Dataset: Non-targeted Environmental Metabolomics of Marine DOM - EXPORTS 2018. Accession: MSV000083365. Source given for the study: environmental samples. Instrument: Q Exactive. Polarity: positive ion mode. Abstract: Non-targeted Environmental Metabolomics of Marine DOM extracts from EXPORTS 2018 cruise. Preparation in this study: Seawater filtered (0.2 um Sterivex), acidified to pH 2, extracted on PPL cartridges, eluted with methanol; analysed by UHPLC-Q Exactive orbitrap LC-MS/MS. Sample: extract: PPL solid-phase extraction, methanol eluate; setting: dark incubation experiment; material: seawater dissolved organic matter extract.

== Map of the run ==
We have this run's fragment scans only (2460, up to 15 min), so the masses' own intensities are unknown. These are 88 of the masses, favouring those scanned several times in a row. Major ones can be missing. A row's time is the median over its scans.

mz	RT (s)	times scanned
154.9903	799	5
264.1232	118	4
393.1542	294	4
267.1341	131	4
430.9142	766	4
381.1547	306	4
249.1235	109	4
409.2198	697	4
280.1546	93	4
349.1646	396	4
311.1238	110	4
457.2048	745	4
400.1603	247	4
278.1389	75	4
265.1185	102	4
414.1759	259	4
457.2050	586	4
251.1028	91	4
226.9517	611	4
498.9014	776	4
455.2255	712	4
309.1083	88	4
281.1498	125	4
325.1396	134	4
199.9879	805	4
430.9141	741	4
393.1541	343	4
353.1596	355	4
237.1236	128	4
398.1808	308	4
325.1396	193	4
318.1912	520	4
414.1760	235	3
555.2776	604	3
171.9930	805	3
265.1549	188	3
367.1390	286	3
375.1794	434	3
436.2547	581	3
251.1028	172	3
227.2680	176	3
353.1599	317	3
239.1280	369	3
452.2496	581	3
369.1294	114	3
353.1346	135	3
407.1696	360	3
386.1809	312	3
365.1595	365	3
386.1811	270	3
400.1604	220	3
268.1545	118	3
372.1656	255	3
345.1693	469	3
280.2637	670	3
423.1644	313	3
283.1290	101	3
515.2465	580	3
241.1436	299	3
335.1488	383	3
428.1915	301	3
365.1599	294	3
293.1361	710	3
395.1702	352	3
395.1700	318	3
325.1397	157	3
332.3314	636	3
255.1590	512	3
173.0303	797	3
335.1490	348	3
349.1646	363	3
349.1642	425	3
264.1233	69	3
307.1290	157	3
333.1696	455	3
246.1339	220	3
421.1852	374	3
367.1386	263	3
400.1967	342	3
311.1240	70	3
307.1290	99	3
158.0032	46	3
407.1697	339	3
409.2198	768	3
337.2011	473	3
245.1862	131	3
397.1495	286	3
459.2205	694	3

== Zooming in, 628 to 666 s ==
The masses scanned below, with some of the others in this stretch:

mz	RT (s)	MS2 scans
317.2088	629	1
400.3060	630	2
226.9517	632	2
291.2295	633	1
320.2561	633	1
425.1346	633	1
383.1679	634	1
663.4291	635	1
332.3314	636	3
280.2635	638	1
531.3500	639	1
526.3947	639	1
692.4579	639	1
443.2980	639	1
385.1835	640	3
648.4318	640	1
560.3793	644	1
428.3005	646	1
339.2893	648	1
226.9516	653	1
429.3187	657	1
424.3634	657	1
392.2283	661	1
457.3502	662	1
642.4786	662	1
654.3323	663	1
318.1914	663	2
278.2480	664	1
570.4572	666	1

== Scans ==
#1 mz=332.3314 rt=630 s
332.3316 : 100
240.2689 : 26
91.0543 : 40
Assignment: Benzyl-dimethyl-tetradecylammonium, CCCCCCCCCCCCCC[N+](C)(C)Cc1ccccc1 or a close isomer (C23H42N, [M]+). (p = 0.97).
Peak formulas, by exact mass:
- 332.3316 = precursor
- 240.2689 = C16H34N+ (loss of C7H8)
- 91.0543 = C7H7+

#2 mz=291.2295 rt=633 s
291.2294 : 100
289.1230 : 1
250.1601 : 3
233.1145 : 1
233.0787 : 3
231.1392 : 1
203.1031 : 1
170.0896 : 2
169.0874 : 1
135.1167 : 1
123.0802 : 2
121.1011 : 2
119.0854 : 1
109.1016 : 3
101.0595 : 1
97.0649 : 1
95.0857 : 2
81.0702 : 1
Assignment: Ion formula C17H32NaO2+; adduct and structure open. This ion alone may not settle the call.

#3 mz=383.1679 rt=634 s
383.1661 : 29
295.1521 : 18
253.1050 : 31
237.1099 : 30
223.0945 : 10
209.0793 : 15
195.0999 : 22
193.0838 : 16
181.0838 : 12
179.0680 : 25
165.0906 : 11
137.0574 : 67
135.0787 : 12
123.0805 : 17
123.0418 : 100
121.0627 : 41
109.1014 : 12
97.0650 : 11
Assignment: Likely formula C17H28O8 ([M+Na]+, ion C17H28NaO8+). (p = 0.82).
Peak formulas, by exact mass:
- 383.1661 = precursor
- 295.1521 = C14H24NaO5+ (loss of C3H4O3)
- 253.1050 = C11H18NaO5+
- 237.1099 = C11H18NaO4+
- 223.0945 = C10H16NaO4+
- 209.0793 = C9H14NaO4+
- 195.0999 = C9H16NaO3+
- 193.0838 = C9H14NaO3+
- 181.0838 = C8H14NaO3+
- 179.0680 = C8H12NaO3+
- 165.0906 = C10H13O2+
- 137.0574 = C6H10NaO2+
- 135.0787 = C7H12NaO+
- 123.0418 = C5H8NaO2+
- 121.0627 = C6H10NaO+
- 109.1014 = C8H13+
- 97.0650 = C6H9O+

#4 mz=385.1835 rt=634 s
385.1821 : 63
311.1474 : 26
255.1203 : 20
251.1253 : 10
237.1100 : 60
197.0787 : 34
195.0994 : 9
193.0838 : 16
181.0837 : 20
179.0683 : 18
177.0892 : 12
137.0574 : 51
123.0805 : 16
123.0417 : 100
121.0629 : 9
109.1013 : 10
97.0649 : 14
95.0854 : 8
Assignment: Best ion formula, uncertain: C17H30NaO8+. (p = 0.62).
Peak formulas, by exact mass:
- 385.1821 = precursor
- 311.1474 = C14H24NaO6+ (loss of C3H6O2)
- 255.1203 = C11H20NaO5+
- 251.1253 = C12H20NaO4+
- 237.1100 = C11H18NaO4+
- 197.0787 = C8H14NaO4+
- 195.0994 = C9H16NaO3+
- 193.0838 = C9H14NaO3+
- 181.0837 = C8H14NaO3+
- 179.0683 = C8H12NaO3+
- 177.0892 = C9H14NaO2+
- 137.0574 = C6H10NaO2+
- 123.0417 = C5H8NaO2+
- 121.0629 = C6H10NaO+
- 109.1013 = C8H13+
- 97.0649 = C6H9O+
- 95.0854 = C7H11+

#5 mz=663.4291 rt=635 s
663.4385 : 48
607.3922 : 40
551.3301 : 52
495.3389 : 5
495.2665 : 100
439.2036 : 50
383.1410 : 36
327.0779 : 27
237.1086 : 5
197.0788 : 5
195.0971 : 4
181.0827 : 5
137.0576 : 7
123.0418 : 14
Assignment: Ion formula C32H64NaO12+; adduct and structure open. This ion alone may not settle the call. Much of the strong signal is not assigned to this ion.

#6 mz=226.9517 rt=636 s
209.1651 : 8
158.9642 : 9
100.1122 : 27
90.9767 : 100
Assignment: Reads as salt cluster ion. (p = 0.80)

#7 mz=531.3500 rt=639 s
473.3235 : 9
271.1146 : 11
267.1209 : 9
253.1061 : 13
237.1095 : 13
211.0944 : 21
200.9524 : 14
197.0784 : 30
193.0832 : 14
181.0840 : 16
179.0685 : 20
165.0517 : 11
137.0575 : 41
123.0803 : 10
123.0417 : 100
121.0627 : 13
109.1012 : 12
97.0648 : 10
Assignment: Low-mass fragments fit 109.1012 C8H13+, 97.0648 C6H9O+.

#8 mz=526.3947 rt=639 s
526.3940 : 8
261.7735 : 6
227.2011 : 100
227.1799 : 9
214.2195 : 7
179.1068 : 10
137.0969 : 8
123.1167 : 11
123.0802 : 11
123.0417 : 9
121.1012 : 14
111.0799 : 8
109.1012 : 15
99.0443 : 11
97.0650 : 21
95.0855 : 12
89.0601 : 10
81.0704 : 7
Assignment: [M+NH4]+ of C26H52O9; a weak lead is CCCCCCCCCCCC(=O)OCCOCCOCCOCCOCCOCCOCCO or something close to it. This scan alone may not settle the call. (p = 0.65).
Peak formulas, by exact mass:
- 526.3940 = precursor
- 227.2011 = C14H27O2+
- 227.1799 = C17H23+
- 179.1068 = C11H15O2+
- 137.0969 = C9H13O+
- 123.1167 = C9H15+
- 121.1012 = C9H13+
- 111.0799 = C7H11O+
- 109.1012 = C8H13+
- 99.0443 = C5H7O2+
- 97.0650 = C6H9O+
- 95.0855 = C7H11+
- 89.0601 = C4H9O2+
- 81.0704 = C6H9+

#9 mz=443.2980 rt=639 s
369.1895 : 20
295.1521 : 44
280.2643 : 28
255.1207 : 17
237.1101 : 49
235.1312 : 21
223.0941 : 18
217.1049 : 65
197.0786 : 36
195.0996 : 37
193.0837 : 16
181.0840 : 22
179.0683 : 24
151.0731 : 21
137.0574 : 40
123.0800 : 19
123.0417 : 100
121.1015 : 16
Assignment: Likely formula C22H44O7 ([M+Na]+, ion C22H44NaO7+). This ion alone may not settle the call. (p = 0.79).
Peak formulas, by exact mass:
- 255.1207 = C11H20NaO5+
- 217.1049 = C8H18NaO5+
- 197.0786 = C8H14NaO4+
- 195.0996 = C9H16NaO3+
- 181.0840 = C8H14NaO3+
- 151.0731 = C7H12NaO2+
- 137.0574 = C6H10NaO2+
- 123.0417 = C5H8NaO2+
- 121.1015 = C9H13+

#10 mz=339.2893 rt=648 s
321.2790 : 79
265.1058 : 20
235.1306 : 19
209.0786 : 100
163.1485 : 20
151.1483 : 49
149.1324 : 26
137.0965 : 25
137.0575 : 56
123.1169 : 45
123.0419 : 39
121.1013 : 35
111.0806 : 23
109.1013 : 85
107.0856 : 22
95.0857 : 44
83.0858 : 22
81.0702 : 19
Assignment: Ion formula C21H39O3+; adduct and structure open. (p = 0.99).
Peak formulas, by exact mass:
- 321.2790 = C21H37O2+ (loss of H2O)
- 163.1485 = C12H19+
- 151.1483 = C11H19+
- 149.1324 = C11H17+
- 137.0965 = C9H13O+
- 123.1169 = C9H15+
- 121.1013 = C9H13+
- 111.0806 = C7H11O+
- 109.1013 = C8H13+
- 107.0856 = C8H11+
- 95.0857 = C7H11+
- 83.0858 = C6H11+
- 81.0702 = C6H9+

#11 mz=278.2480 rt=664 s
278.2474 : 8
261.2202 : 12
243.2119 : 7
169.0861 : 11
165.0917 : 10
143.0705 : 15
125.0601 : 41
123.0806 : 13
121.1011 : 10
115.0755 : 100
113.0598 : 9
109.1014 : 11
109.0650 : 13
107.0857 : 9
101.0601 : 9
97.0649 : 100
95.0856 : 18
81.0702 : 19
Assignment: Ion formula C18H32NO+; adduct and structure open. This scan alone may not settle the call.

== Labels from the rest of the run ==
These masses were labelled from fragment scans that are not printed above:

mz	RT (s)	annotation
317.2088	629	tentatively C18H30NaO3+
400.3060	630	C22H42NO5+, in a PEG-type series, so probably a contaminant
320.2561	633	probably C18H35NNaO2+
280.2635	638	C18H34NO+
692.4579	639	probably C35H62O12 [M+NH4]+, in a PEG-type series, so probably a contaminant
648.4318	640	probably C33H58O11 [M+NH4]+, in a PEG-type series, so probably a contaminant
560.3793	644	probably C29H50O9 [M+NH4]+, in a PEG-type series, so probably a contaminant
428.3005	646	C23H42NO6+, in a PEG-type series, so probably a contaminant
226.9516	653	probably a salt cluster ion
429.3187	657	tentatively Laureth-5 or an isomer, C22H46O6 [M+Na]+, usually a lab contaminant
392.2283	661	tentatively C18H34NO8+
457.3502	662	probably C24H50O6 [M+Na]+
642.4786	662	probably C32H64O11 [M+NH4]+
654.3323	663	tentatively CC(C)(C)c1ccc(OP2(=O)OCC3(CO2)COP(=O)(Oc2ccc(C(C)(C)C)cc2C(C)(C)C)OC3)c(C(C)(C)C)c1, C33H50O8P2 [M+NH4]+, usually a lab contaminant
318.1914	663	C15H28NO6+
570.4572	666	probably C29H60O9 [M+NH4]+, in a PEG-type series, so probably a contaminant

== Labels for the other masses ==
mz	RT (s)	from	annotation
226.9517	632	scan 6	probably a salt cluster ion
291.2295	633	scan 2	probably C17H32NaO2+
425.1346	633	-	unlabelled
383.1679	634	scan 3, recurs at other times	probably C17H28O8 [M+Na]+ (perhaps background, or a peak's tail)
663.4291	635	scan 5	probably C32H64NaO12+ (the spectrum may be mixed)
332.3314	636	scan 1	Benzyl-dimethyl-tetradecylammonium or an isomer, C23H42N [M]+, usually a lab contaminant
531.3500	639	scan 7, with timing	probably [M+Na]+ of the molecule that gives 526.3947 (tentatively CCCCCCCCCCCC(=O)OCCOCCOCCOCCOCCOCCOCCO or an isomer), usually a lab contaminant
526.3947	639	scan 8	tentatively CCCCCCCCCCCC(=O)OCCOCCOCCOCCOCCOCCOCCO or an isomer, C26H52O9 [M+NH4]+, usually a lab contaminant
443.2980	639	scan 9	probably C22H44O7 [M+Na]+
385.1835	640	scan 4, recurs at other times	tentatively C17H30NaO8+ (perhaps background, or a peak's tail)
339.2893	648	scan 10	C21H39O3+
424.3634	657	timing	probably [M+NH4]+ of the molecule that gives 429.3187 (tentatively Laureth-5 or an isomer), usually a lab contaminant
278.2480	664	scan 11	probably C18H32NO+

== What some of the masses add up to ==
- At 639 s, 2 masses probably come from one molecule, tentatively CCCCCCCCCCCC(=O)OCCOCCOCCOCCOCCOCCOCCO or an isomer (C26H52O9), usually a lab contaminant: 526.3947 [M+NH4]+ and 531.3500 [M+Na]+.
- At 657 s, 2 masses probably come from one molecule, tentatively Laureth-5 or an isomer (C22H46O6), usually a lab contaminant: 429.3187 [M+Na]+ and 424.3634 [M+NH4]+.